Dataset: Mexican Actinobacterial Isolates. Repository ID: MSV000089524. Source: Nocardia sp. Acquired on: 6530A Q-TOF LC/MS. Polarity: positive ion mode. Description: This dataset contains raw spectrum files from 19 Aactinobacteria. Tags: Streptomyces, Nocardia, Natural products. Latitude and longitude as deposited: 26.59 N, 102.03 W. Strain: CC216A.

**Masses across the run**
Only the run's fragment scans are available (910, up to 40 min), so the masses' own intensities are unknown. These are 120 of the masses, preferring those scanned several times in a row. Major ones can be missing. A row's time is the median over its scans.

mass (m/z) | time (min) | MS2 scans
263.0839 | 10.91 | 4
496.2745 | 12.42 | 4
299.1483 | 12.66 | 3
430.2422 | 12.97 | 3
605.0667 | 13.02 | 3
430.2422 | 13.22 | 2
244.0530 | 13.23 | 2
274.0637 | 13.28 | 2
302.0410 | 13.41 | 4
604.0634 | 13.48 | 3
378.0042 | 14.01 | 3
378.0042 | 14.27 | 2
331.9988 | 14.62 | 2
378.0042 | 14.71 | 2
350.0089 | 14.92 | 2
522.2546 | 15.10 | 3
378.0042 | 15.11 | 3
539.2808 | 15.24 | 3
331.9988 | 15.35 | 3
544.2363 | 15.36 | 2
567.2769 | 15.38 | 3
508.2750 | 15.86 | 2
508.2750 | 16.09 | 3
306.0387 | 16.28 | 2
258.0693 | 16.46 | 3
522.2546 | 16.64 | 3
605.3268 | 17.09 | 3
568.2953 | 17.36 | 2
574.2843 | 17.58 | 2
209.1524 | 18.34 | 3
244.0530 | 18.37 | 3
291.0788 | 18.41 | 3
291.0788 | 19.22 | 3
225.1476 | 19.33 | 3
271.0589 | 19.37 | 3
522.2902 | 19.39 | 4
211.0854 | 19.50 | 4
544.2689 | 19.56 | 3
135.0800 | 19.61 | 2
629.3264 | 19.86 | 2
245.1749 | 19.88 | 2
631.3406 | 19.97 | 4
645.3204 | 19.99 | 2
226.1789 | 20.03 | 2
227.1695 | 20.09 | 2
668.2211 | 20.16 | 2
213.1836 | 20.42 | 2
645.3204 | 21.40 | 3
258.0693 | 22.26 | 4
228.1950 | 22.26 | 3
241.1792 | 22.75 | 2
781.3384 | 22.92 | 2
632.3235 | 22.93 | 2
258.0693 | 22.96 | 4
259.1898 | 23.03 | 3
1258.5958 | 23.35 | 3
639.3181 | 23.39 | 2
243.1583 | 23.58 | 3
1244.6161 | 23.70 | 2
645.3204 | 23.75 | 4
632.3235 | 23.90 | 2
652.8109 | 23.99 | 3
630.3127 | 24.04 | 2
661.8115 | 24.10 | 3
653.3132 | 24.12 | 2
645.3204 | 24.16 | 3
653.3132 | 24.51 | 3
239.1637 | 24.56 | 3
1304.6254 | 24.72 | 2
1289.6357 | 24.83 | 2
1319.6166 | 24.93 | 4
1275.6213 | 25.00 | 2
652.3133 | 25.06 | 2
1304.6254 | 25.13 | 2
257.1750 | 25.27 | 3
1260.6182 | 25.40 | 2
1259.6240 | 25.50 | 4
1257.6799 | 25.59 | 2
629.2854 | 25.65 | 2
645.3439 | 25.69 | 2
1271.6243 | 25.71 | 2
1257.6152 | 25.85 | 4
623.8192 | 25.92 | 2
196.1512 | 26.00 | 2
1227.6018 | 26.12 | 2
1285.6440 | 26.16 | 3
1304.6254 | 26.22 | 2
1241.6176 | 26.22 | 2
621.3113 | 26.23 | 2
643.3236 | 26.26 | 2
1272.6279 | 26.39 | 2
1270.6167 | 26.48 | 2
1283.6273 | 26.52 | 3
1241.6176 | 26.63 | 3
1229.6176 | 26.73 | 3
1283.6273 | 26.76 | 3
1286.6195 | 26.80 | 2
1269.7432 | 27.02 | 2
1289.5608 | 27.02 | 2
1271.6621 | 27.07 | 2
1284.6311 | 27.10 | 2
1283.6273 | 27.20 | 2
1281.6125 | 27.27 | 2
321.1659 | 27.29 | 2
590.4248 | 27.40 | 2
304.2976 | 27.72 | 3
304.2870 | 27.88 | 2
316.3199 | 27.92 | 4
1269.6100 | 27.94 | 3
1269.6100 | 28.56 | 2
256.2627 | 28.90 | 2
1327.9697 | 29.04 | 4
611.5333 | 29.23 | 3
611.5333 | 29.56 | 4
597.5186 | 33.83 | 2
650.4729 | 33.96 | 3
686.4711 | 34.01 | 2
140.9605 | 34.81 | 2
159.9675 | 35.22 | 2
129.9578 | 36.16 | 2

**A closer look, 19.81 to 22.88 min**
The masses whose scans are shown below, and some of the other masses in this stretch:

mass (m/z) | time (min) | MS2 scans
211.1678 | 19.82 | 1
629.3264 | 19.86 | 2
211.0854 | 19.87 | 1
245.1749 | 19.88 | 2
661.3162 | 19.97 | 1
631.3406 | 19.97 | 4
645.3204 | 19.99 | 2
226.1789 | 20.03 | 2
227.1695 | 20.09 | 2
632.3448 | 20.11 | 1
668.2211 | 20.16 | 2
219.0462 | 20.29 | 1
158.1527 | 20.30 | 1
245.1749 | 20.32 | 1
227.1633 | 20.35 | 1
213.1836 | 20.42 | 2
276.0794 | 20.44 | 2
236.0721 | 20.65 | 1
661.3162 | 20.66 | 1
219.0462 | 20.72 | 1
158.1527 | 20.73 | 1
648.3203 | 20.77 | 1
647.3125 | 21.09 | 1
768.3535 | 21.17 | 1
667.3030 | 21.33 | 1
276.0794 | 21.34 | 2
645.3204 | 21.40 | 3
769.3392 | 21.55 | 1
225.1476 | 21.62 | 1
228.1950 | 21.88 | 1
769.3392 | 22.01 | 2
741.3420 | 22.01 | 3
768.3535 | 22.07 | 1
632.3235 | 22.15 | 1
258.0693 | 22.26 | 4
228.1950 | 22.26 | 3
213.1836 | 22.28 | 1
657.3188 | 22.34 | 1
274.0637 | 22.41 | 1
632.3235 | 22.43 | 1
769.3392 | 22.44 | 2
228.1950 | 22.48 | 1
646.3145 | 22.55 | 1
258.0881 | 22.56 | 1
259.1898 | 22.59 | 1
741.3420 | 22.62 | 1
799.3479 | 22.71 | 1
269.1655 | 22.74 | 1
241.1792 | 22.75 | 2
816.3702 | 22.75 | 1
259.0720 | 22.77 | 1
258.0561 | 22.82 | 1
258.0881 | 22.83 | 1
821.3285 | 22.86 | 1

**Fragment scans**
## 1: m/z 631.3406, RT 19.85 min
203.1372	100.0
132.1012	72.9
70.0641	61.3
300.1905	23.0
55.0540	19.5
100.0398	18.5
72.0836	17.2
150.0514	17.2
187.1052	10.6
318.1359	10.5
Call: Fragments with one fitting formula: 100.0398 C4H6NO2+, 70.0641 C4H8N+, 55.0540 C4H7+. Possible markers: 70.0641 (proline immonium). No formula scored well. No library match.

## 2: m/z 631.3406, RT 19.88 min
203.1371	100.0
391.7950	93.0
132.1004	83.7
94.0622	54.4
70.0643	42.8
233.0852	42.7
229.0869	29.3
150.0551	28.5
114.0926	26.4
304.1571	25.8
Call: Fragments with one fitting formula: 70.0643 C4H8N+. Possible markers: 70.0643 (proline immonium). No formula scored well. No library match.

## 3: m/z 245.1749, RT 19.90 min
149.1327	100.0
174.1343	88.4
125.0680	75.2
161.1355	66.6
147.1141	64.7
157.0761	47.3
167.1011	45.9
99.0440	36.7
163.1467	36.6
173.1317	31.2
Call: Composition C13H25O4+; not identified further. A better scan would help confirm this. Some main peaks are unassigned, so the spectrum may be mixed.

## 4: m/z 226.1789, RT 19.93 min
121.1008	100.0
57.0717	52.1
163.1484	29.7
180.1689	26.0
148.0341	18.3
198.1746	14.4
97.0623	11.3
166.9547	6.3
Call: Ion formula probably C13H24NO2+.
Peaks: 57.0717 C4H9+; 121.1008 C9H13+; 163.1484 C12H19+

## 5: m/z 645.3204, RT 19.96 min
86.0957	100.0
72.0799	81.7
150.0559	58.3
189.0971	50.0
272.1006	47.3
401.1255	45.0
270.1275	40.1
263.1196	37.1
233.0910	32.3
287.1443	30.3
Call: Fragments with one fitting formula: 86.0957 C5H12N+, 72.0799 C4H10N+. Possible markers: 86.0957 (leucine or isoleucine immonium). No formula scored well. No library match.

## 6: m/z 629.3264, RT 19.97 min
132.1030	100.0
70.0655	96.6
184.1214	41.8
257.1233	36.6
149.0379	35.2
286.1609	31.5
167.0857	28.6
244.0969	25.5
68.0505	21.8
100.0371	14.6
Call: Fragments with one fitting formula: 70.0655 C4H8N+, 68.0505 C4H6N+. Possible markers: 70.0655 (proline immonium). No formula scored well. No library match.

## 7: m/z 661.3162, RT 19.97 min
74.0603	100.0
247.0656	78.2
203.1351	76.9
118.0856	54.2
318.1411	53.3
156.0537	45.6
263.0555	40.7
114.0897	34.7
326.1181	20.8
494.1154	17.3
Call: Fragments with one fitting formula: 118.0856 C5H12NO2+, 74.0603 C3H8NO+. No formula scored well. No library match.

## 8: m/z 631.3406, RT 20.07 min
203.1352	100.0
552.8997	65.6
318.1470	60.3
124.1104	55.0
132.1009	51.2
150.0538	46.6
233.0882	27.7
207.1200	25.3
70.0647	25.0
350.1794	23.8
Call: Fragments with one fitting formula: 70.0647 C4H8N+. Possible markers: 70.0647 (proline immonium). No formula scored well. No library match.

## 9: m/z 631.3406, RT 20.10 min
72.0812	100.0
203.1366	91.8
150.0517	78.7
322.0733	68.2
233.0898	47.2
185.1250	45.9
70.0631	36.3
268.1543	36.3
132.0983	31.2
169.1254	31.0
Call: Fragments with one fitting formula: 72.0812 C4H10N+, 70.0631 C4H8N+. Possible markers: 70.0631 (proline immonium). No formula scored well. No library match.

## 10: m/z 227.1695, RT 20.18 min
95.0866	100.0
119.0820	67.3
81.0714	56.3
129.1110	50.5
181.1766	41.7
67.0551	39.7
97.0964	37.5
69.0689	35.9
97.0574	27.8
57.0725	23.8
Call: No formula scored well. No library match.

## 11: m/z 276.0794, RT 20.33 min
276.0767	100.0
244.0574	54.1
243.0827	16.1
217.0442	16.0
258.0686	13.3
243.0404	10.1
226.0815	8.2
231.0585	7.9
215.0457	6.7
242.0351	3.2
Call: Likely Collismycin A, COc1cc(-c2ccccn2)nc(C=NO)c1SC (C13H13N3O2S, [M+H]+).

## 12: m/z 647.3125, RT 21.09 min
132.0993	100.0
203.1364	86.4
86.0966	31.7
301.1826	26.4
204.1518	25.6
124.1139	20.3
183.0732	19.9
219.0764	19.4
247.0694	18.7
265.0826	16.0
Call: Fragments with one fitting formula: 86.0966 C5H12N+. Possible markers: 86.0966 (leucine or isoleucine immonium). No formula scored well. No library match.

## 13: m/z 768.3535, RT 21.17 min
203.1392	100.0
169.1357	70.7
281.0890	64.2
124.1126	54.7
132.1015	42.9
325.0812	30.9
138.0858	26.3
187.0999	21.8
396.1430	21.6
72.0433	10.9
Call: Fragments with one fitting formula: 124.1126 C8H14N+, 72.0433 C3H6NO+. No formula scored well. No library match.

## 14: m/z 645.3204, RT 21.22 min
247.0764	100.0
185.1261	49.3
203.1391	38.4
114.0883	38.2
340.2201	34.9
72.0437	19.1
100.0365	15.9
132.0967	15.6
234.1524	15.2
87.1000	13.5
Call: Fragments with one fitting formula: 72.0437 C3H6NO+. No formula scored well. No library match.

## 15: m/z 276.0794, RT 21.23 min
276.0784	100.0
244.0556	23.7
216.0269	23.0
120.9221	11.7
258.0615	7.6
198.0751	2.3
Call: Composition C13H14N3O2S+; not identified further. A better scan would help confirm this.

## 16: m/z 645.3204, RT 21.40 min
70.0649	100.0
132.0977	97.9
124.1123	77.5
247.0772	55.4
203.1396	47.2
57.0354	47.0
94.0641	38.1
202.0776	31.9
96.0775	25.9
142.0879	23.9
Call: Fragments with one fitting formula: 142.0879 C7H12NO2+, 70.0649 C4H8N+. Possible markers: 70.0649 (proline immonium). No formula scored well. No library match.

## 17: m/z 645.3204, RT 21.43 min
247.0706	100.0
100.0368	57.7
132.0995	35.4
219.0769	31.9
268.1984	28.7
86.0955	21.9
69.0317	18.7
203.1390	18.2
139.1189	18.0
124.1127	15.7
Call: Fragments with one fitting formula: 124.1127 C8H14N+, 86.0955 C5H12N+. Possible markers: 86.0955 (leucine or isoleucine immonium). No formula scored well. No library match.

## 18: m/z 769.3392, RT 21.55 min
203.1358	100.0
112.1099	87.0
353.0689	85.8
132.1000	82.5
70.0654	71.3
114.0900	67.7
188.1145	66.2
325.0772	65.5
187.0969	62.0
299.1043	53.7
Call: Fragments with one fitting formula: 70.0654 C4H8N+. Possible markers: 70.0654 (proline immonium). No formula scored well. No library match.

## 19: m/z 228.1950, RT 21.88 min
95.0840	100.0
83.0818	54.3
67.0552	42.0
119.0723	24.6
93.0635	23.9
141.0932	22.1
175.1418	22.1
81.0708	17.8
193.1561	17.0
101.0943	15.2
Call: Composition C13H26NO2+; not identified further.
Peaks: 67.0552 C5H7+; 81.0708 C6H9+; 95.0840 C7H11+; 101.0943 C6H13O+; 193.1561 C13H21O+

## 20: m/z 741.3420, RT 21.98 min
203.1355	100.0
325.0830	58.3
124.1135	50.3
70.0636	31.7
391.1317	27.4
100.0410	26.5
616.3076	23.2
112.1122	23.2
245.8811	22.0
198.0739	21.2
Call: Fragments with one fitting formula: 124.1135 C8H14N+, 112.1122 C7H14N+, 100.0410 C4H6NO2+, 70.0636 C4H8N+. Possible markers: 70.0636 (proline immonium). No formula scored well. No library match.

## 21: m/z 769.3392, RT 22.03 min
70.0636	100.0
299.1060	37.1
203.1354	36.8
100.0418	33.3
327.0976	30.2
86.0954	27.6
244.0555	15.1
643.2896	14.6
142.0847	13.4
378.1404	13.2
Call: Fragments with one fitting formula: 86.0954 C5H12N+, 70.0636 C4H8N+. Possible markers: 86.0954 (leucine or isoleucine immonium), 70.0636 (proline immonium). No formula scored well. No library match.

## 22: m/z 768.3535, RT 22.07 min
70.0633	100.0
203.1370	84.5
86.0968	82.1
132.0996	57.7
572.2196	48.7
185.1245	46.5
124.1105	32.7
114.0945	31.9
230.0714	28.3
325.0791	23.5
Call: Fragments with one fitting formula: 86.0968 C5H12N+, 70.0633 C4H8N+. Possible markers: 86.0968 (leucine or isoleucine immonium), 70.0633 (proline immonium). No formula scored well. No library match.

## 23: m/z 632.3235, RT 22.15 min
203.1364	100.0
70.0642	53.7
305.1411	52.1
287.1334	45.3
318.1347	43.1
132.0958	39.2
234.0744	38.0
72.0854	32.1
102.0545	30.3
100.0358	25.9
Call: Fragments with one fitting formula: 102.0545 C4H8NO2+, 70.0642 C4H8N+. Possible markers: 70.0642 (proline immonium). No formula scored well. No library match.

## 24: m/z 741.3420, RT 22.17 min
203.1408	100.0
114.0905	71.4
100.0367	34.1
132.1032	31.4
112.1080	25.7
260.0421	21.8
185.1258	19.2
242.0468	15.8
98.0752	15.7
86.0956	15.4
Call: Fragments with one fitting formula: 86.0956 C5H12N+. Possible markers: 86.0956 (leucine or isoleucine immonium). No formula scored well. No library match.

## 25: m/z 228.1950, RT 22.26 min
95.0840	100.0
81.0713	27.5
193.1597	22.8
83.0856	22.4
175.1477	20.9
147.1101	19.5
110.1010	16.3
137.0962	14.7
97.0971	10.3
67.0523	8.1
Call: Composition C13H26NO2+; not identified further.
Peaks: 67.0523 C5H7+; 81.0713 C6H9+; 83.0856 C6H11+; 95.0840 C7H11+; 175.1477 C13H19+; 193.1597 C13H21O+

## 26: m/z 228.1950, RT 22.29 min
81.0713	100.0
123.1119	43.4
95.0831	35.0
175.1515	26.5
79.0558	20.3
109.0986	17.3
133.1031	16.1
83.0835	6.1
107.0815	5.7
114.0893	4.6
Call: Composition C13H26NO2+; not identified further. A better scan would help confirm this. Some main peaks are unassigned, so the spectrum may be mixed.

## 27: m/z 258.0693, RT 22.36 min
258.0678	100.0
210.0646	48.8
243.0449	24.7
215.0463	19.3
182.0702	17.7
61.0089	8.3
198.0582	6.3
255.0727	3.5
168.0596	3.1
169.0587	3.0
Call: Ion C13H12N3OS+, likely [M+H]+ of C13H11N3OS; structure open.
Peaks: 182.0702 C11H8N3+; 210.0646 C12H8N3O+; 258.0678 precursor

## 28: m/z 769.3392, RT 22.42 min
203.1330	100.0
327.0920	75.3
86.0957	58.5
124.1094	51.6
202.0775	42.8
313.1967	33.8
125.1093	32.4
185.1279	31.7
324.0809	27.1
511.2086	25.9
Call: Fragments with one fitting formula: 86.0957 C5H12N+. Possible markers: 86.0957 (leucine or isoleucine immonium). No formula scored well. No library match.

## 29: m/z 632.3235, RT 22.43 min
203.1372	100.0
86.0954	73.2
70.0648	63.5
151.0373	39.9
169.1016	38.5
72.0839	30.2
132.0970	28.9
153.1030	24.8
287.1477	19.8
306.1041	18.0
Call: Fragments with one fitting formula: 86.0954 C5H12N+, 70.0648 C4H8N+. Possible markers: 86.0954 (leucine or isoleucine immonium), 70.0648 (proline immonium). No formula scored well. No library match.

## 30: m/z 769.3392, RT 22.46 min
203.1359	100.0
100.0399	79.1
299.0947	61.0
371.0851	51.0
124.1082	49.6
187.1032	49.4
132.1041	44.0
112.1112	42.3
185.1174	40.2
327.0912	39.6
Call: Fragments with one fitting formula: 112.1112 C7H14N+, 100.0399 C4H6NO2+. No formula scored well. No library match.

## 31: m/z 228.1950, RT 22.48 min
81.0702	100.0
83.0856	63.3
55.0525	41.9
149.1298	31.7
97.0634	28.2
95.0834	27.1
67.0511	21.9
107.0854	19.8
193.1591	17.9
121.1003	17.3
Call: Composition C13H26NO2+; not identified further.
Peaks: 55.0525 C4H7+; 81.0702 C6H9+; 83.0856 C6H11+; 97.0634 C6H9O+; 107.0854 C8H11+; 121.1003 C9H13+; 193.1591 C13H21O+

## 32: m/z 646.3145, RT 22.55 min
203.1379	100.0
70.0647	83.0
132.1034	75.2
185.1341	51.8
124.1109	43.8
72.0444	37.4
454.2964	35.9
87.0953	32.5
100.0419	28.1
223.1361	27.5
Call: Fragments with one fitting formula: 132.1034 C6H14NO2+, 72.0444 C3H6NO+, 70.0647 C4H8N+. Possible markers: 70.0647 (proline immonium). No formula scored well. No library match.

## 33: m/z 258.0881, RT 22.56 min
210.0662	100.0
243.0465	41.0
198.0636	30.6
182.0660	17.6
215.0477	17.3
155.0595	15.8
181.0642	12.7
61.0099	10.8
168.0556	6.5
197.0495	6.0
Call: Likely calcium adduct ion: CaC12H19O2Na+.

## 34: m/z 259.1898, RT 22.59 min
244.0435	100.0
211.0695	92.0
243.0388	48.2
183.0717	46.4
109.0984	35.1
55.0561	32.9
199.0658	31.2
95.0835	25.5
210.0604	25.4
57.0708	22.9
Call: Ion formula probably C14H27O4+. A better scan would help confirm this.

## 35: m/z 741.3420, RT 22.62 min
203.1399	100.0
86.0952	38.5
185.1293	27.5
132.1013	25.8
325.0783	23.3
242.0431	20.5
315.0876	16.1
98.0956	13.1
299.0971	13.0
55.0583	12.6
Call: Fragments with one fitting formula: 98.0956 C6H12N+, 86.0952 C5H12N+. Possible markers: 86.0952 (leucine or isoleucine immonium). No formula scored well. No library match.

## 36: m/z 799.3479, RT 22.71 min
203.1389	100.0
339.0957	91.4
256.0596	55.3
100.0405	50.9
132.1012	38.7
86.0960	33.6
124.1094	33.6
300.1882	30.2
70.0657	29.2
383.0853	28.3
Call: Fragments with one fitting formula: 100.0405 C4H6NO2+, 86.0960 C5H12N+, 70.0657 C4H8N+. Possible markers: 86.0960 (leucine or isoleucine immonium), 70.0657 (proline immonium). No formula scored well. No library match.

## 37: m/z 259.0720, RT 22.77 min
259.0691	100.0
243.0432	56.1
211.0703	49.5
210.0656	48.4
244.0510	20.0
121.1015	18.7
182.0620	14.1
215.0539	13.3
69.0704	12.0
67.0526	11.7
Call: Ion C13H12N3OS+, likely [M+H]+ of C13H11N3OS; structure open. The selected precursor is its M+1 isotope peak.

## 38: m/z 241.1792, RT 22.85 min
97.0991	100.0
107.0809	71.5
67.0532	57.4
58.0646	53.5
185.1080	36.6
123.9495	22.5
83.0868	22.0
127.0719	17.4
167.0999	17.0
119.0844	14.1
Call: Ion formula probably C14H25O3+. A better scan would help confirm this. Some main peaks are unassigned, so the spectrum may be mixed.

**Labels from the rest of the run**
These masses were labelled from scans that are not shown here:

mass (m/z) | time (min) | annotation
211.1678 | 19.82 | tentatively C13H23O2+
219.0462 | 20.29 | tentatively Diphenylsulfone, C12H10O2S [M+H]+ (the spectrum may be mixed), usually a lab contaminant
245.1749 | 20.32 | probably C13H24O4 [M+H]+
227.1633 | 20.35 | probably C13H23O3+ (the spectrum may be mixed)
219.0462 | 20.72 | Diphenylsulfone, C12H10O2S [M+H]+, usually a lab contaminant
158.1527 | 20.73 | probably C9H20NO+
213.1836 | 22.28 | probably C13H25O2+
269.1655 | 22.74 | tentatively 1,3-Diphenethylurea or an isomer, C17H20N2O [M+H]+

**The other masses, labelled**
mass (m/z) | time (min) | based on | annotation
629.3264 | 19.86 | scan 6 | unknown
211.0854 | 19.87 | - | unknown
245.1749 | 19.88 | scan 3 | probably C13H25O4+ (the spectrum may be mixed)
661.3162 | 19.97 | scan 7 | unknown
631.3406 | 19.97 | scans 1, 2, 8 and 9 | unknown
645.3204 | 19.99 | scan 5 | unknown
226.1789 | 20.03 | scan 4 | tentatively C13H24NO2+
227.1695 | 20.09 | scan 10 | unknown
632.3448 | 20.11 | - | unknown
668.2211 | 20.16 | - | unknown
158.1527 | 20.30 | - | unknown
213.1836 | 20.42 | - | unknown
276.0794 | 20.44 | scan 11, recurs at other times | likely Collismycin A, C13H13N3O2S [M+H]+ (perhaps background, or a peak's tail)
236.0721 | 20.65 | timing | probably [M+NH4]+ of the molecule that gives 219.0462 (Diphenylsulfone), usually a lab contaminant
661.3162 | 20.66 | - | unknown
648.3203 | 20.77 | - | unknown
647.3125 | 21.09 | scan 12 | unknown
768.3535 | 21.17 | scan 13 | unknown
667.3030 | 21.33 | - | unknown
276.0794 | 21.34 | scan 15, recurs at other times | probably C13H14N3O2S+ (perhaps background, or a peak's tail)
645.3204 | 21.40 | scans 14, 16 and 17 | unknown
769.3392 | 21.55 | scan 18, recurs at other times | unknown (perhaps background, or a peak's tail)
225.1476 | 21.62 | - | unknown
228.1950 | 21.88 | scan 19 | C13H26NO2+
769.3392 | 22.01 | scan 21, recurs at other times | unknown (perhaps background, or a peak's tail)
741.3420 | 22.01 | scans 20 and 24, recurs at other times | unknown (perhaps background, or a peak's tail)
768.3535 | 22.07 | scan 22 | unknown
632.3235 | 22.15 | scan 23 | unknown
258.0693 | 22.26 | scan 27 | probably C13H11N3OS [M+H]+
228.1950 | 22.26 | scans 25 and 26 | C13H26NO2+
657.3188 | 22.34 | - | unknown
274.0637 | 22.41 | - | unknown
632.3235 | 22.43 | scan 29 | unknown
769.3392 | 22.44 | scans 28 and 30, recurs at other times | unknown (perhaps background, or a peak's tail)
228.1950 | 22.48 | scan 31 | C13H26NO2+
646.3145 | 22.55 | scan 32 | unknown
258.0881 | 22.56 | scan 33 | probably a calcium adduct ion
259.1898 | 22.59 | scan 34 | tentatively C14H27O4+
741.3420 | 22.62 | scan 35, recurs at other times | unknown (perhaps background, or a peak's tail)
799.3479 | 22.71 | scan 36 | unknown
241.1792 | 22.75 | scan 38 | tentatively C14H25O3+ (the spectrum may be mixed)
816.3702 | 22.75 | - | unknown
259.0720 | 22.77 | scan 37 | perhaps an isotope peak of C13H12N3OS+
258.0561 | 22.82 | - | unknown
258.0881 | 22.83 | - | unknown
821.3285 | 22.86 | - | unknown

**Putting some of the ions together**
- At 20.72 min, 2 masses probably come from one molecule, Diphenylsulfone (C12H10O2S), usually a lab contaminant: 219.0462 [M+H]+ and 236.0721 [M+NH4]+.